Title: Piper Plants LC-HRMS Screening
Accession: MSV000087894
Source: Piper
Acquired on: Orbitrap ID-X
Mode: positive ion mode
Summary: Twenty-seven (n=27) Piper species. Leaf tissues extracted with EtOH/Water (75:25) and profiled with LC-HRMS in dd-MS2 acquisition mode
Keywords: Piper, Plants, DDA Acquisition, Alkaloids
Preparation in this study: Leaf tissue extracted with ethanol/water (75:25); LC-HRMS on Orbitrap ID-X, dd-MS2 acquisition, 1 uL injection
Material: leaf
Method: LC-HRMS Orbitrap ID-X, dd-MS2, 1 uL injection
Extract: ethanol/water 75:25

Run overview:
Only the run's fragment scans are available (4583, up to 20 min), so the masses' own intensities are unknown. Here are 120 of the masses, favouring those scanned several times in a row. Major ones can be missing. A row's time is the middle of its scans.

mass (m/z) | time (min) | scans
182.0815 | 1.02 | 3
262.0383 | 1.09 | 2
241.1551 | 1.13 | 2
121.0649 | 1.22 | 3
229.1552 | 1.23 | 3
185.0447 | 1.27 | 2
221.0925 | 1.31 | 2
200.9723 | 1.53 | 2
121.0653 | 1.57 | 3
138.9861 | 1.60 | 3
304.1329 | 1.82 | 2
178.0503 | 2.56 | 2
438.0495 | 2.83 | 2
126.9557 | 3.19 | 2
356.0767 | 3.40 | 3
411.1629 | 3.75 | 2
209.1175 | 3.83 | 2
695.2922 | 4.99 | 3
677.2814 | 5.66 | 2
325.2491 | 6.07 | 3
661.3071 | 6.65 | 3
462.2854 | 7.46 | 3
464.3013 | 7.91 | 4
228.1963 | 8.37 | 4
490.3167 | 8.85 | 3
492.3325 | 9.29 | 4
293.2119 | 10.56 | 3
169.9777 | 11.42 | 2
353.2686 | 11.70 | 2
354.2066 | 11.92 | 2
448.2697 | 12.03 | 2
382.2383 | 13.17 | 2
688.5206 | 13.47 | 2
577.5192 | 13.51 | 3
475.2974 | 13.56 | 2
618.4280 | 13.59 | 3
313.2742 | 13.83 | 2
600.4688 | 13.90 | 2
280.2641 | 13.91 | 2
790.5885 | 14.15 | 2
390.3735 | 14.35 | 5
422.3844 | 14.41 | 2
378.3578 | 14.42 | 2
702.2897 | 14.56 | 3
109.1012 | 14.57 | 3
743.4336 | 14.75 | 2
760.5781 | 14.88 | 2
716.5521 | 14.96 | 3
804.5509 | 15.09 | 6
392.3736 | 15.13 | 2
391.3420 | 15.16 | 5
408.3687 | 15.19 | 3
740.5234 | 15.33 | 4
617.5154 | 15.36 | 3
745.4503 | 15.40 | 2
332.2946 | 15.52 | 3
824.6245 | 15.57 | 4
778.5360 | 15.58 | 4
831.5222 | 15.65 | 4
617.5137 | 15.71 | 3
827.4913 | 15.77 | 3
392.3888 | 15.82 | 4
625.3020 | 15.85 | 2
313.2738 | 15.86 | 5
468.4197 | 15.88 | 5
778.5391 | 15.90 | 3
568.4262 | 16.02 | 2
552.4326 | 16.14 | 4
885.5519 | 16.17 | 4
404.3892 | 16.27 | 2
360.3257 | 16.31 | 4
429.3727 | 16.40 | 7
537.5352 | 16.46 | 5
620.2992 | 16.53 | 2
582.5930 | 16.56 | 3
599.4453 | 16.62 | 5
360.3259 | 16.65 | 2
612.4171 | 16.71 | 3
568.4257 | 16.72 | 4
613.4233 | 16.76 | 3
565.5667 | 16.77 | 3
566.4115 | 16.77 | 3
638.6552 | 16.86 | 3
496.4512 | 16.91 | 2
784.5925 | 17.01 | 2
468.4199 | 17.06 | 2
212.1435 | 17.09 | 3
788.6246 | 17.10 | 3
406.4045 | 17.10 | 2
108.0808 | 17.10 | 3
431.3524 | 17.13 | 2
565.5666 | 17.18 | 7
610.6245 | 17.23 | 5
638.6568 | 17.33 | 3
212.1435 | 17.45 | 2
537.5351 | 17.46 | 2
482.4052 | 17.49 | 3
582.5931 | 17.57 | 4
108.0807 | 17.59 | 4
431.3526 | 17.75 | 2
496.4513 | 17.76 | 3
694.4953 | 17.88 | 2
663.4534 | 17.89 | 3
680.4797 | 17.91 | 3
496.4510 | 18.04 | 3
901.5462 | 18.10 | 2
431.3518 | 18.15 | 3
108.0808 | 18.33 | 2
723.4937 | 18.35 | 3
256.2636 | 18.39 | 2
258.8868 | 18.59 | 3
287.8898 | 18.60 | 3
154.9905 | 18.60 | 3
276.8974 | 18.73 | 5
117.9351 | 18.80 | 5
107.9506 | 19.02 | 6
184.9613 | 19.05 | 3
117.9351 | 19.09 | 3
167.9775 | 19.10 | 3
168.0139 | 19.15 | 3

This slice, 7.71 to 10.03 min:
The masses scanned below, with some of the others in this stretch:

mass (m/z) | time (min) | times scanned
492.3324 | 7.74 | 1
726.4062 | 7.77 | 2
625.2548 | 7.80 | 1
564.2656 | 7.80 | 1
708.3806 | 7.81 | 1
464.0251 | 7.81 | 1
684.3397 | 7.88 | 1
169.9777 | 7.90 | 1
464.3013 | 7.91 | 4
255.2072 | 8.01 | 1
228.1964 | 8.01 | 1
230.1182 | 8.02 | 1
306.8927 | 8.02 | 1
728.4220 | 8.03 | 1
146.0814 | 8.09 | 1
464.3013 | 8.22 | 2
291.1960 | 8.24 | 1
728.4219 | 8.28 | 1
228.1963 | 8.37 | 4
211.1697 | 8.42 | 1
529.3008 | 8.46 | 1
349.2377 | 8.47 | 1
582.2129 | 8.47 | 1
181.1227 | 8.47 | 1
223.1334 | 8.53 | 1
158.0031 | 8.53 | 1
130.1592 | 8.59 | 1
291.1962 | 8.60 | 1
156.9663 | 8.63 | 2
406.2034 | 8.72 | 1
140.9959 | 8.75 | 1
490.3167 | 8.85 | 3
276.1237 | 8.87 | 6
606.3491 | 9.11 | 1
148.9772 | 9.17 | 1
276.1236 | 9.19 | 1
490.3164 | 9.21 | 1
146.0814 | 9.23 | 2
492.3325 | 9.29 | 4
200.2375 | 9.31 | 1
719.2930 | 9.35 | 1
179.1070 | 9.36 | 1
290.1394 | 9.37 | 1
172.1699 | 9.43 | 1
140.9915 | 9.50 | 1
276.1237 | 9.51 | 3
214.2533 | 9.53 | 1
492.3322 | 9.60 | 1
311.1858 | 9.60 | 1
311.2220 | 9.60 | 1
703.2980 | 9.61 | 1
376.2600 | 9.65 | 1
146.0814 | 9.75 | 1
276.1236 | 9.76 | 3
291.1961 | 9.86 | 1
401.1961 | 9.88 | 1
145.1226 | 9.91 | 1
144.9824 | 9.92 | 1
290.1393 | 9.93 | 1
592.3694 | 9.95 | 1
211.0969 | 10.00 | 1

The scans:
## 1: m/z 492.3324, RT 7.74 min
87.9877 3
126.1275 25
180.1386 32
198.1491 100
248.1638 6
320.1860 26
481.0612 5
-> Tentative composition C28H46NO6+. Confidence 0.85.
Peaks: 126.1275: C8H16N+ | 180.1386: C11H18NO+ | 198.1491: C11H20NO2+ | 248.1638: C15H22NO2+ | 320.1860: C18H26NO4+ (C10H20O2 lost)

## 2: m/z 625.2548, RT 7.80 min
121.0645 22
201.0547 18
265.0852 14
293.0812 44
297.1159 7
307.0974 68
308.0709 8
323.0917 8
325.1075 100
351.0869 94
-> Grossamide or its isomer, COc1cc(C2Oc3c(OC)cc(C=CC(=O)NCCc4ccc(O)cc4)cc3C2C(=O)NCCc2ccc(O)cc2)ccc1O or a close isomer (C36H36N2O8, [M+H]+). Confidence 0.92. Likely class: 2-arylbenzofuran flavonoids.
Candidates for C36H36N2O8 [M+H]+, with the chance of each: Grossamide or its isomer, COc1cc(C2Oc3c(OC)cc(C=CC(=O)NCCc4ccc(O)cc4)cc3C2C(=O)NCCc2ccc(O)cc2)ccc1O (50%) | COc1cc(C=C(Oc2ccc(C=CC(=O)NCCc3ccc(O)cc3)cc2OC)C(=O)NCCc2ccc(O)cc2)ccc1O (3%) | not listed (47%)
Peaks: 121.0645: C8H9O+ | 201.0547: C12H9O3+ | 265.0852: C17H13O3+ | 293.0812: C18H13O4+ | 307.0974: C19H15O4+ | 323.0917: C19H15O5+ | 325.1075: C19H17O5+ | 351.0869: C20H15O6+

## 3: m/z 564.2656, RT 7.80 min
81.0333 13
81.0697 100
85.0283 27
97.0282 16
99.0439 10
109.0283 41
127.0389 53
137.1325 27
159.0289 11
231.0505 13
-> C25H42NO13+; most likely C25H38O13 as [M+NH4]+. No structure assigned. Confidence 0.99.
Peaks: 81.0333: C5H5O+ | 81.0697: C6H9+ | 85.0283: C4H5O2+ | 97.0282: C5H5O2+ | 99.0439: C5H7O2+ | 109.0283: C6H5O2+ | 127.0389: C6H7O3+ | 137.1325: C10H17+ | 159.0289: C6H7O5+ | 231.0505: C9H11O7+

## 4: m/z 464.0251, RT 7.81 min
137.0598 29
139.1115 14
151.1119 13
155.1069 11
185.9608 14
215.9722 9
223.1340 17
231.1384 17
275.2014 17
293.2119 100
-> By mass alone: 155.1069 C9H15O2+, 151.1119 C10H15O+, 139.1115 C9H15O+, 137.0598 C8H9O2+.

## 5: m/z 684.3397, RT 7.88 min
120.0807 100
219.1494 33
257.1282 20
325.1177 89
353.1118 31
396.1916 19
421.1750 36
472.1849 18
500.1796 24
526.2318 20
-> Tentative composition C38H46N5O7+. Confidence 0.54.
Peaks: 120.0807: C8H10N+ | 219.1494: C13H19N2O+ | 257.1282: C15H17N2O2+ | 325.1177: C18H17N2O4+ | 396.1916: C22H26N3O4+ | 421.1750: C24H25N2O5+ | 472.1849: C27H26N3O5+ | 500.1796: C28H26N3O6+ (C10H20N2O lost) | 526.2318: C31H32N3O5+ (C7H14N2O2 lost)

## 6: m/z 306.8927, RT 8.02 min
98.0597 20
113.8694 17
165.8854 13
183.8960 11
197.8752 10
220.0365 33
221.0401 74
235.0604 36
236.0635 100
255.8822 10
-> By mass alone: 98.0597 C5H8NO+.

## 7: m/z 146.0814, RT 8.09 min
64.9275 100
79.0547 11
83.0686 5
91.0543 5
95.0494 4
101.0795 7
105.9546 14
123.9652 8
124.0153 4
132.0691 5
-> Tentative composition C6H12NO3+. Some main peaks are unassigned, so the spectrum may be mixed.

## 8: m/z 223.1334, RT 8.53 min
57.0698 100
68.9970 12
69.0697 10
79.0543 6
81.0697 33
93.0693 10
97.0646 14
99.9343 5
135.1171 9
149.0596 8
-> The ion is C13H19O3+. Confidence 1.00.
Peaks: 57.0698: C4H9+ (C9H10O3 lost) | 68.9970: C3HO2+ (C10H18O lost) | 69.0697: C5H9+ (C8H10O3 lost) | 79.0543: C6H7+ (C7H12O3 lost) | 81.0697: C6H9+ (C7H10O3 lost) | 93.0693: C7H9+ (C6H10O3 lost) | 97.0646: C6H9O+ (C7H10O2 lost) | 135.1171: C10H15+ (C3H4O3 lost) | 149.0596: C9H9O2+ (C4H10O lost)

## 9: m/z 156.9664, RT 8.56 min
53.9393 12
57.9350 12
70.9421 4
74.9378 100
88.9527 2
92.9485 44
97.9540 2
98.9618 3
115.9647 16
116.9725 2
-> Reads as inorganic or metal-containing ion. Confidence 0.80.

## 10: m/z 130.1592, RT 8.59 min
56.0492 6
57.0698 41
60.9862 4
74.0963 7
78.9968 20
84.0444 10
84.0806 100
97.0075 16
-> Tentative composition C8H20N+. Some main peaks are unassigned, so the spectrum may be mixed.

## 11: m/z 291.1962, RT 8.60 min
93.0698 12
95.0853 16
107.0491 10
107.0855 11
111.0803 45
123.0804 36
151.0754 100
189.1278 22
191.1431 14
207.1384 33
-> The ion is C18H27O3+. Confidence 0.97.
Peaks: 93.0698: C7H9+ (C11H18O3 lost) | 95.0853: C7H11+ (C11H16O3 lost) | 107.0491: C7H7O+ (C11H20O2 lost) | 107.0855: C8H11+ (C10H16O3 lost) | 111.0803: C7H11O+ (C11H16O2 lost) | 123.0804: C8H11O+ (C10H16O2 lost) | 151.0754: C9H11O2+ (C9H16O lost) | 189.1278: C13H17O+ (C5H10O2 lost) | 191.1431: C13H19O+ (C5H8O2 lost) | 207.1384: C13H19O2+ (C5H8O lost)

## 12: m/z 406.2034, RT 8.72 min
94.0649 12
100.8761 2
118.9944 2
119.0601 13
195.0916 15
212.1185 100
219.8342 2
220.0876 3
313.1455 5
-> The ion is C26H24N5+. Confidence 0.98. Likely class: Benzene and substituted derivatives.
Peaks: 94.0649: C6H8N+ | 119.0601: C7H7N2+ | 195.0916: C13H11N2+ | 212.1185: C13H14N3+ (C13H10N2 lost) | 313.1455: C20H17N4+ (C6H7N lost)

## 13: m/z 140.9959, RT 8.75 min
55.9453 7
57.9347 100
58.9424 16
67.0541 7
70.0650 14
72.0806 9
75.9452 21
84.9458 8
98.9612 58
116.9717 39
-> Reads as inorganic or metal-containing ion. Confidence 0.80.

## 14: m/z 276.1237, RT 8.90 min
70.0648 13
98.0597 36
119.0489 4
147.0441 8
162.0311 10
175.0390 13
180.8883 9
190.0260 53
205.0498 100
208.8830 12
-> C15H18NO4+; most likely C15H17NO4 as [M+H]+. No structure assigned. Confidence 0.99.
Candidates for C15H17NO4 [M+H]+, with the chance of each: COc1cc2c(cc1C=CC(=O)N1CCCC1)OCO2 (49%) | COc1cc(C=CC(=O)N2CCCC2)cc2c1OCO2 (5%) | not listed (46%)
Peaks: 70.0648: C4H8N+ | 98.0597: C5H8NO+ (C10H10O3 lost) | 119.0489: C8H7O+ (C7H11NO3 lost) | 147.0441: C9H7O2+ (C6H11NO2 lost) | 162.0311: C9H6O3+• | 175.0390: C10H7O3+ (C5H11NO lost) | 190.0260: C10H6O4+• | 205.0498: C11H9O4+ (C4H9N lost)

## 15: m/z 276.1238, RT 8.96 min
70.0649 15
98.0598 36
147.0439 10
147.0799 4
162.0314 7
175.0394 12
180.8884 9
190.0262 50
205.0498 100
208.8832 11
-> C15H18NO4+; most likely C15H17NO4 as [M+H]+. No structure assigned. Confidence 0.99.
Candidates for C15H17NO4 [M+H]+, with the chance of each: COc1cc2c(cc1C=CC(=O)N1CCCC1)OCO2 (49%) | COc1cc(C=CC(=O)N2CCCC2)cc2c1OCO2 (5%) | not listed (46%)
Peaks: 70.0649: C4H8N+ | 98.0598: C5H8NO+ (C10H10O3 lost) | 147.0439: C9H7O2+ (C6H11NO2 lost) | 175.0394: C10H7O3+ (C5H11NO lost) | 190.0262: C10H6O4+• | 205.0498: C11H9O4+ (C4H9N lost)

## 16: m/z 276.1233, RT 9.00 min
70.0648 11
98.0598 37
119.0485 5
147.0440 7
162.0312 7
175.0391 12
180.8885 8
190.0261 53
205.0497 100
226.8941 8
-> C15H18NO4+; most likely C15H17NO4 as [M+H]+. No structure assigned. Confidence 0.99.
Candidates for C15H17NO4 [M+H]+, with the chance of each: COc1cc2c(cc1C=CC(=O)N1CCCC1)OCO2 (49%) | COc1cc(C=CC(=O)N2CCCC2)cc2c1OCO2 (5%) | not listed (46%)
Peaks: 70.0648: C4H8N+ | 98.0598: C5H8NO+ (C10H10O3 lost) | 119.0485: C8H7O+ (C7H11NO3 lost) | 147.0440: C9H7O2+ (C6H11NO2 lost) | 175.0391: C10H7O3+ (C5H11NO lost) | 190.0261: C10H6O4+• | 205.0497: C11H9O4+ (C4H9N lost)

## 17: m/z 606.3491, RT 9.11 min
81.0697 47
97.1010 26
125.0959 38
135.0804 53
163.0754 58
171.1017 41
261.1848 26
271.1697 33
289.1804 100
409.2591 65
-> Tentative composition C29H52NO12+. Confidence 0.55.
Peaks: 81.0697: C6H9+ | 97.1010: C7H13+ | 125.0959: C8H13O+ | 135.0804: C9H11O+ | 163.0754: C10H11O2+ | 171.1017: C9H15O3+ | 261.1848: C17H25O2+ | 271.1697: C18H23O2+ | 289.1804: C18H25O3+ | 409.2591: C23H37O6+ (C6H15NO6 lost)

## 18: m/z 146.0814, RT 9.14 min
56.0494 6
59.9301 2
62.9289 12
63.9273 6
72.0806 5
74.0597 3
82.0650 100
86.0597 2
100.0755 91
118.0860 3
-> C6H12NO3+; most likely C6H11NO3 as [M+H]+. No structure assigned. Confidence 0.99. Likely class: Carboxylic acids and derivatives.
Candidates for C6H11NO3 [M+H]+, with the chance of each: CN1CC(O)CC1C(=O)O (37%) | O=C(O)C1CCC(O)CN1 (7%) | (4-hydroxy-1-methylpyrrolidin-2-yl) formate, CN1CC(O)CC1OC=O (4%) | not listed (52%)
Peaks: 56.0494: C3H6N+ (C3H6O3 lost) | 72.0806: C4H10N+ (C2H2O3 lost) | 82.0650: C5H8N+ (CH2O2 + H2O lost) | 100.0755: C5H10NO+ (CH2O2 lost)

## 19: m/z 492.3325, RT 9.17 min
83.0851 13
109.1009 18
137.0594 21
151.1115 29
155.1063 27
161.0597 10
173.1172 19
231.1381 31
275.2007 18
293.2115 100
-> C28H46NO6+; most likely C28H42O6 as [M+NH4]+. No structure assigned. Confidence 0.88.
Peaks: 83.0851: C6H11+ | 109.1009: C8H13+ | 137.0594: C8H9O2+ | 151.1115: C10H15O+ | 155.1063: C9H15O2+ | 161.0597: C10H9O2+ | 173.1172: C9H17O3+ | 231.1381: C15H19O2+ | 275.2007: C18H27O2+ | 293.2115: C18H29O3+ (C10H17NO3 lost)

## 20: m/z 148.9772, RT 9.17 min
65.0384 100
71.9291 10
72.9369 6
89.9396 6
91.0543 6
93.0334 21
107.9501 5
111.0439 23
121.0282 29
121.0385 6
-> Unassigned.

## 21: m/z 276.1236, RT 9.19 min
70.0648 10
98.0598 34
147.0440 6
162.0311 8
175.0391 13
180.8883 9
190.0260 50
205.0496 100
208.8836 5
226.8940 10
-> C15H18NO4+; most likely C15H17NO4 as [M+H]+. No structure assigned. Confidence 0.99.
Candidates for C15H17NO4 [M+H]+, with the chance of each: COc1cc2c(cc1C=CC(=O)N1CCCC1)OCO2 (49%) | COc1cc(C=CC(=O)N2CCCC2)cc2c1OCO2 (5%) | not listed (46%)
Peaks: 70.0648: C4H8N+ | 98.0598: C5H8NO+ (C10H10O3 lost) | 147.0440: C9H7O2+ (C6H11NO2 lost) | 175.0391: C10H7O3+ (C5H11NO lost) | 190.0260: C10H6O4+• | 205.0496: C11H9O4+ (C4H9N lost)

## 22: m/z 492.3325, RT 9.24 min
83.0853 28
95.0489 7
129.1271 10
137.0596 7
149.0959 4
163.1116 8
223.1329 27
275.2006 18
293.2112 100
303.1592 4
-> Tentative composition C28H46NO6+. Confidence 0.70.
Peaks: 83.0853: C6H11+ | 95.0489: C6H7O+ | 129.1271: C8H17O+ | 137.0596: C8H9O2+ | 149.0959: C10H13O+ | 163.1116: C11H15O+ | 223.1329: C13H19O3+ | 275.2006: C18H27O2+ | 293.2112: C18H29O3+ (C10H17NO3 lost) | 303.1592: C18H23O4+ (C10H23NO2 lost)

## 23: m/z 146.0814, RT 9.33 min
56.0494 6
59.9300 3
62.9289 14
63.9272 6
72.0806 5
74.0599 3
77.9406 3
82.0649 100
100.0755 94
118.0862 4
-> C6H12NO3+; most likely C6H11NO3 as [M+H]+. No structure assigned. Confidence 0.99. Likely class: Carboxylic acids and derivatives.
Candidates for C6H11NO3 [M+H]+, with the chance of each: CN1CC(O)CC1C(=O)O (37%) | O=C(O)C1CCC(O)CN1 (7%) | (4-hydroxy-1-methylpyrrolidin-2-yl) formate, CN1CC(O)CC1OC=O (4%) | not listed (52%)
Peaks: 56.0494: C3H6N+ (C3H6O3 lost) | 72.0806: C4H10N+ (C2H2O3 lost) | 82.0649: C5H8N+ (CH2O2 + H2O lost) | 100.0755: C5H10NO+ (CH2O2 lost) | 118.0862: C5H12NO2+ (CO lost)

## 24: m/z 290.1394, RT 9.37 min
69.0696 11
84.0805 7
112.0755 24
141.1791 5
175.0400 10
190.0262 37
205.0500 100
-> The ion is C16H20NO4+. Confidence 1.00.
Peaks: 69.0696: C5H9+ | 84.0805: C5H10N+ | 112.0755: C6H10NO+ (C10H10O3 lost) | 190.0262: C10H6O4+• | 205.0500: C11H9O4+ (C5H11N lost)

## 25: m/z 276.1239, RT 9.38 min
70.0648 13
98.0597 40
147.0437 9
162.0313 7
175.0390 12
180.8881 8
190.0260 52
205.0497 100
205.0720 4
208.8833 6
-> C15H18NO4+; most likely C15H17NO4 as [M+H]+. No structure assigned. Confidence 0.99.
Candidates for C15H17NO4 [M+H]+, with the chance of each: COc1cc2c(cc1C=CC(=O)N1CCCC1)OCO2 (49%) | COc1cc(C=CC(=O)N2CCCC2)cc2c1OCO2 (5%) | not listed (46%)
Peaks: 70.0648: C4H8N+ | 98.0597: C5H8NO+ (C10H10O3 lost) | 147.0437: C9H7O2+ (C6H11NO2 lost) | 175.0390: C10H7O3+ (C5H11NO lost) | 190.0260: C10H6O4+• | 205.0497: C11H9O4+ (C4H9N lost)

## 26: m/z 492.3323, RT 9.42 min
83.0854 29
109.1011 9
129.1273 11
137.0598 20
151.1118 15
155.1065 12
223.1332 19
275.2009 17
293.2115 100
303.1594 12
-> Tentative composition C28H46NO6+. Confidence 0.70.
Peaks: 83.0854: C6H11+ | 109.1011: C8H13+ | 129.1273: C8H17O+ | 137.0598: C8H9O2+ | 151.1118: C10H15O+ | 155.1065: C9H15O2+ | 223.1332: C13H19O3+ | 275.2009: C18H27O2+ | 293.2115: C18H29O3+ (C10H17NO3 lost) | 303.1594: C18H23O4+ (C10H23NO2 lost)

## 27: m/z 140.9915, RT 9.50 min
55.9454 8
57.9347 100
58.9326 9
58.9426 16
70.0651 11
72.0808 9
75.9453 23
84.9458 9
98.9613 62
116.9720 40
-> Reads as inorganic or metal-containing ion. Confidence 0.80.

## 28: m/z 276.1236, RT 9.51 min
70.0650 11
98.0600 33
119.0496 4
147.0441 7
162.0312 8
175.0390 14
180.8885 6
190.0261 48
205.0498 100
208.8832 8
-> C15H18NO4+; most likely C15H17NO4 as [M+H]+. No structure assigned. Confidence 0.99.
Candidates for C15H17NO4 [M+H]+, with the chance of each: COc1cc2c(cc1C=CC(=O)N1CCCC1)OCO2 (49%) | COc1cc(C=CC(=O)N2CCCC2)cc2c1OCO2 (5%) | not listed (46%)
Peaks: 70.0650: C4H8N+ | 98.0600: C5H8NO+ (C10H10O3 lost) | 147.0441: C9H7O2+ (C6H11NO2 lost) | 175.0390: C10H7O3+ (C5H11NO lost) | 190.0261: C10H6O4+• | 205.0498: C11H9O4+ (C4H9N lost)

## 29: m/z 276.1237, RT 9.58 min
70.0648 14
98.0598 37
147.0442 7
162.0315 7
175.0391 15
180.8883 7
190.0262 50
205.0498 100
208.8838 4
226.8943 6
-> C15H18NO4+; most likely C15H17NO4 as [M+H]+. No structure assigned. Confidence 0.99.
Candidates for C15H17NO4 [M+H]+, with the chance of each: COc1cc2c(cc1C=CC(=O)N1CCCC1)OCO2 (49%) | COc1cc(C=CC(=O)N2CCCC2)cc2c1OCO2 (5%) | not listed (46%)
Peaks: 70.0648: C4H8N+ | 98.0598: C5H8NO+ (C10H10O3 lost) | 147.0442: C9H7O2+ (C6H11NO2 lost) | 175.0391: C10H7O3+ (C5H11NO lost) | 190.0262: C10H6O4+• | 205.0498: C11H9O4+ (C4H9N lost)

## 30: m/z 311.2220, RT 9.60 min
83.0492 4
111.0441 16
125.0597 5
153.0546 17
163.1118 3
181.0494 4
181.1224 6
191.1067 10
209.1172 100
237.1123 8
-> Tentative composition C18H31O4+. Confidence 0.65.
Peaks: 111.0441: C6H7O2+ | 125.0597: C7H9O2+ (C11H22O2 lost) | 153.0546: C8H9O3+ (C10H22O lost) | 181.1224: C11H17O2+ (C7H14O2 lost) | 209.1172: C12H17O3+ (C6H14O lost)

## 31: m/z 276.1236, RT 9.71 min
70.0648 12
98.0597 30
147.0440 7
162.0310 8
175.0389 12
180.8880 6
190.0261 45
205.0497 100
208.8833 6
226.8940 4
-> C15H18NO4+; most likely C15H17NO4 as [M+H]+. No structure assigned. Confidence 0.99.
Candidates for C15H17NO4 [M+H]+, with the chance of each: COc1cc2c(cc1C=CC(=O)N1CCCC1)OCO2 (49%) | COc1cc(C=CC(=O)N2CCCC2)cc2c1OCO2 (5%) | not listed (46%)
Peaks: 70.0648: C4H8N+ | 98.0597: C5H8NO+ (C10H10O3 lost) | 147.0440: C9H7O2+ (C6H11NO2 lost) | 175.0389: C10H7O3+ (C5H11NO lost) | 190.0261: C10H6O4+• | 205.0497: C11H9O4+ (C4H9N lost)

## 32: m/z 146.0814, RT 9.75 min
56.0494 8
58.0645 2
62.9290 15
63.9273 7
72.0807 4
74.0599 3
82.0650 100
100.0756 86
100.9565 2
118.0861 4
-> C6H12NO3+; most likely C6H11NO3 as [M+H]+. No structure assigned. Confidence 0.99. Likely class: Carboxylic acids and derivatives.
Candidates for C6H11NO3 [M+H]+, with the chance of each: CN1CC(O)CC1C(=O)O (37%) | O=C(O)C1CCC(O)CN1 (7%) | (4-hydroxy-1-methylpyrrolidin-2-yl) formate, CN1CC(O)CC1OC=O (4%) | not listed (52%)
Peaks: 56.0494: C3H6N+ (C3H6O3 lost) | 82.0650: C5H8N+ (CH2O2 + H2O lost) | 100.0756: C5H10NO+ (CH2O2 lost) | 118.0861: C5H12NO2+ (CO lost)

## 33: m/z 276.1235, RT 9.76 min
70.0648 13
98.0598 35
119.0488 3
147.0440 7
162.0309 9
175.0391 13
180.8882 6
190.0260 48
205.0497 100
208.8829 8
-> C15H18NO4+; most likely C15H17NO4 as [M+H]+. No structure assigned. Confidence 0.99.
Candidates for C15H17NO4 [M+H]+, with the chance of each: COc1cc2c(cc1C=CC(=O)N1CCCC1)OCO2 (49%) | COc1cc(C=CC(=O)N2CCCC2)cc2c1OCO2 (5%) | not listed (46%)
Peaks: 70.0648: C4H8N+ | 98.0598: C5H8NO+ (C10H10O3 lost) | 147.0440: C9H7O2+ (C6H11NO2 lost) | 175.0391: C10H7O3+ (C5H11NO lost) | 190.0260: C10H6O4+• | 205.0497: C11H9O4+ (C4H9N lost)

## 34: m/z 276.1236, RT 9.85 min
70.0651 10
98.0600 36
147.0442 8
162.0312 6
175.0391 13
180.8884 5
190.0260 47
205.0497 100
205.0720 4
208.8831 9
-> C15H18NO4+; most likely C15H17NO4 as [M+H]+. No structure assigned. Confidence 0.99.
Candidates for C15H17NO4 [M+H]+, with the chance of each: COc1cc2c(cc1C=CC(=O)N1CCCC1)OCO2 (49%) | COc1cc(C=CC(=O)N2CCCC2)cc2c1OCO2 (5%) | not listed (46%)
Peaks: 70.0651: C4H8N+ | 98.0600: C5H8NO+ (C10H10O3 lost) | 147.0442: C9H7O2+ (C6H11NO2 lost) | 175.0391: C10H7O3+ (C5H11NO lost) | 190.0260: C10H6O4+• | 205.0497: C11H9O4+ (C4H9N lost)

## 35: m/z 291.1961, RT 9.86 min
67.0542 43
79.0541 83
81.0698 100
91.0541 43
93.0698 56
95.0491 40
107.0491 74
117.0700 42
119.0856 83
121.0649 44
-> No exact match. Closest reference: FA 18:3;O2 ([M+H-H2O]+ 293.2111), shifted by -2.0157 (-H2). Ion formula C18H27O3+. The scaffold is a hypothesis.
Peaks: 67.0542: C5H7+ | 79.0541: C6H7+ | 81.0698: C6H9+ | 91.0541: C7H7+ | 93.0698: C7H9+ (C11H18O3 lost) | 95.0491: C6H7O+ (C12H20O2 lost) | 107.0491: C7H7O+ (C11H20O2 lost) | 117.0700: C9H9+ (C9H18O3 lost) | 119.0856: C9H11+ (C9H16O3 lost) | 121.0649: C8H9O+ (C10H18O2 lost)

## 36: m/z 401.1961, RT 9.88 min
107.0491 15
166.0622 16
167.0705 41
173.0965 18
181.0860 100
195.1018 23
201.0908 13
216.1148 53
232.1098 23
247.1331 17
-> The ion is C23H29O6+. Confidence 1.00.
Candidates for C23H30O7 [M+H-H2O]+, with the chance of each: COc1cc(C2OC(c3cc(OC)c(OC)c(OC)c3)C(C)C2C)cc(OC)c1O (13%) | COc1cc(C2OC(c3cc(OC)c(OC)c(OC)c3)C(C)C2C)cc(O)c1OC (5%) | not listed (82%)
Peaks: 107.0491: C7H7O+ | 166.0622: C9H10O3+• | 167.0705: C9H11O3+ | 173.0965: C12H13O+ | 181.0860: C10H13O3+ | 195.1018: C11H15O3+ | 201.0908: C13H13O2+ | 216.1148: C14H16O2+• | 232.1098: C14H16O3+• | 247.1331: C15H19O3+ (C8H10O3 lost)

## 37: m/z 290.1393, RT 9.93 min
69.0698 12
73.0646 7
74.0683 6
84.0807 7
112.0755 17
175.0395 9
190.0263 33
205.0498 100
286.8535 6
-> [M+H]+ of C16H19NO4; a weak lead is COc1cc2c(cc1C=CC(=O)N1CCCCC1)OCO2 or something close to it. Confidence 0.52.
Candidates for C16H19NO4 [M+H]+, with the chance of each: COc1cc2c(cc1C=CC(=O)N1CCCCC1)OCO2 (40%) | COc1cc(C=CC(=O)N2CCCCC2)cc2c1OCO2 (4%) | not listed (56%)
Peaks: 69.0698: C5H9+ | 73.0646: C4H9O+ | 84.0807: C5H10N+ | 112.0755: C6H10NO+ (C10H10O3 lost) | 175.0395: C10H7O3+ (C6H13NO lost) | 190.0263: C10H6O4+• | 205.0498: C11H9O4+ (C5H11N lost)

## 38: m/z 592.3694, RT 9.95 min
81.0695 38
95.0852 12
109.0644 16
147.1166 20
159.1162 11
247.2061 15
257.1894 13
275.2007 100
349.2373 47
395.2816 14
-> Tentative composition C29H54NO11+. Confidence 0.70.
Peaks: 81.0695: C6H9+ | 95.0852: C7H11+ | 109.0644: C7H9O+ | 147.1166: C11H15+ | 159.1162: C12H15+ | 247.2061: C17H27O+ | 257.1894: C18H25O+ | 275.2007: C18H27O2+ | 395.2816: C26H37NO2+•

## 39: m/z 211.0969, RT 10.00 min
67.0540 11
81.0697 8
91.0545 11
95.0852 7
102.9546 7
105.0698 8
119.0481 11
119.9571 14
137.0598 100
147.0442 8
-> C11H15O4+; most likely C11H14O4 as [M+H]+. No structure assigned. Confidence 0.97.
Candidates for C11H14O4 [M+H]+, with the chance of each: COC(=O)CCc1ccc(O)c(OC)c1 (6%) | ethyl 2-(4-hydroxy-3-methoxyphenyl)acetate, CCOC(=O)Cc1ccc(O)c(OC)c1 (6%) | not listed (88%)
Peaks: 67.0540: C5H7+ (C6H8O4 lost) | 81.0697: C6H9+ (C5H6O4 lost) | 91.0545: C7H7+ (C4H8O4 lost) | 95.0852: C7H11+ (C4H4O4 lost) | 105.0698: C8H9+ (C3H6O4 lost) | 119.0481: C8H7O+ (C3H8O3 lost) | 137.0598: C8H9O2+ (C3H6O2 lost) | 147.0442: C9H7O2+

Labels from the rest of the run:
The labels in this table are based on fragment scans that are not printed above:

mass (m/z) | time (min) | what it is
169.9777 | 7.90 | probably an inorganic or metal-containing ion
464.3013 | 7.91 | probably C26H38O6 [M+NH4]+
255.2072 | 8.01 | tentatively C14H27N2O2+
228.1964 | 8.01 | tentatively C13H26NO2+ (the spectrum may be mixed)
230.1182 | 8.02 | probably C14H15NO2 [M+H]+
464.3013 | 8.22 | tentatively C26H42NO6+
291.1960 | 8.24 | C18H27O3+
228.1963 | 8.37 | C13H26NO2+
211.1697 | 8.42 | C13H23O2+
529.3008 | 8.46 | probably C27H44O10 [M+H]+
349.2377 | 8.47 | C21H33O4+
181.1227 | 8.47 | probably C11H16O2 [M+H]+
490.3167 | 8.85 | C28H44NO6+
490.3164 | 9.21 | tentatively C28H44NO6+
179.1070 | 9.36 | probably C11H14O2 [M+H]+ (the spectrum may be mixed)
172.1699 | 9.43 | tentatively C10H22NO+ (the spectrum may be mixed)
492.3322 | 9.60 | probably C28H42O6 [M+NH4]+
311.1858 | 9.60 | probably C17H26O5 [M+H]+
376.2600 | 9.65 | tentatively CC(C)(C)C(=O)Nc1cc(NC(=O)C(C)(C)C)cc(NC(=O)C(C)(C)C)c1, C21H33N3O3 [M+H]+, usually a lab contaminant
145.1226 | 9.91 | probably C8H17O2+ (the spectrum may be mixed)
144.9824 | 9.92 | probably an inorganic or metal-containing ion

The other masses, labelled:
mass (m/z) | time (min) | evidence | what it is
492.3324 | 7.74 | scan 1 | tentatively C28H46NO6+
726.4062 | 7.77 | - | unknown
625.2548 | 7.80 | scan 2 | Grossamide or its isomer, C36H36N2O8 [M+H]+
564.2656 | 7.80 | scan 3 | probably C25H38O13 [M+NH4]+
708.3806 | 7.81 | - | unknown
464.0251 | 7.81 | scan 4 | unknown
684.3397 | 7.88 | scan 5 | tentatively C38H46N5O7+
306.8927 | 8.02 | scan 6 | unknown
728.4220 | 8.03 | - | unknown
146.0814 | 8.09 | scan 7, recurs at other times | tentatively C6H12NO3+ (the spectrum may be mixed) (perhaps background, or a peak's tail)
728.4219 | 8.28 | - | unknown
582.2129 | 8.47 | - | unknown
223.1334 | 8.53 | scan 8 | C13H19O3+
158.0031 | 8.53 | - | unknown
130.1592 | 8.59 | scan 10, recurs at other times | tentatively C8H20N+ (the spectrum may be mixed) (perhaps background, or a peak's tail)
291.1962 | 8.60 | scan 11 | C18H27O3+
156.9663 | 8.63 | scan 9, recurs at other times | probably an inorganic or metal-containing ion (perhaps background, or a peak's tail)
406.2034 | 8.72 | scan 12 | C26H24N5+
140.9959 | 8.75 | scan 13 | probably an inorganic or metal-containing ion
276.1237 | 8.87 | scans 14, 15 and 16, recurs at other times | probably C15H17NO4 [M+H]+ (perhaps background, or a peak's tail)
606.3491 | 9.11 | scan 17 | tentatively C29H52NO12+
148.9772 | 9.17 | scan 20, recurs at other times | unknown (perhaps background, or a peak's tail)
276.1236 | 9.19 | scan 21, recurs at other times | probably C15H17NO4 [M+H]+ (perhaps background, or a peak's tail)
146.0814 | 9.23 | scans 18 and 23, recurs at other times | probably C6H11NO3 [M+H]+ (perhaps background, or a peak's tail)
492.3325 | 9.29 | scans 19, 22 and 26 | probably C28H42O6 [M+NH4]+
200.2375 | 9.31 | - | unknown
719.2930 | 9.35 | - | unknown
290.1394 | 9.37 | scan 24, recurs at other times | C16H20NO4+ (perhaps background, or a peak's tail)
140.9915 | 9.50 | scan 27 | probably an inorganic or metal-containing ion
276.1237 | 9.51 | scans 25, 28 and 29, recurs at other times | probably C15H17NO4 [M+H]+ (perhaps background, or a peak's tail)
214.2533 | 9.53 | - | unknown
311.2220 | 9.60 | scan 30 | tentatively C18H31O4+
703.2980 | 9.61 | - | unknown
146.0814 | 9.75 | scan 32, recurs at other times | probably C6H11NO3 [M+H]+ (perhaps background, or a peak's tail)
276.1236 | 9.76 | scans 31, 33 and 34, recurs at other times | probably C15H17NO4 [M+H]+ (perhaps background, or a peak's tail)
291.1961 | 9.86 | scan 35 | C18H27O3+
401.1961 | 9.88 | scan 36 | C23H29O6+
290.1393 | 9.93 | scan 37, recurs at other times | tentatively COc1cc2c(cc1C=CC(=O)N1CCCCC1)OCO2 or an isomer, C16H19NO4 [M+H]+ (perhaps background, or a peak's tail)
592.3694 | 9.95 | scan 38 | tentatively C29H54NO11+
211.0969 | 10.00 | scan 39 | probably C11H14O4 [M+H]+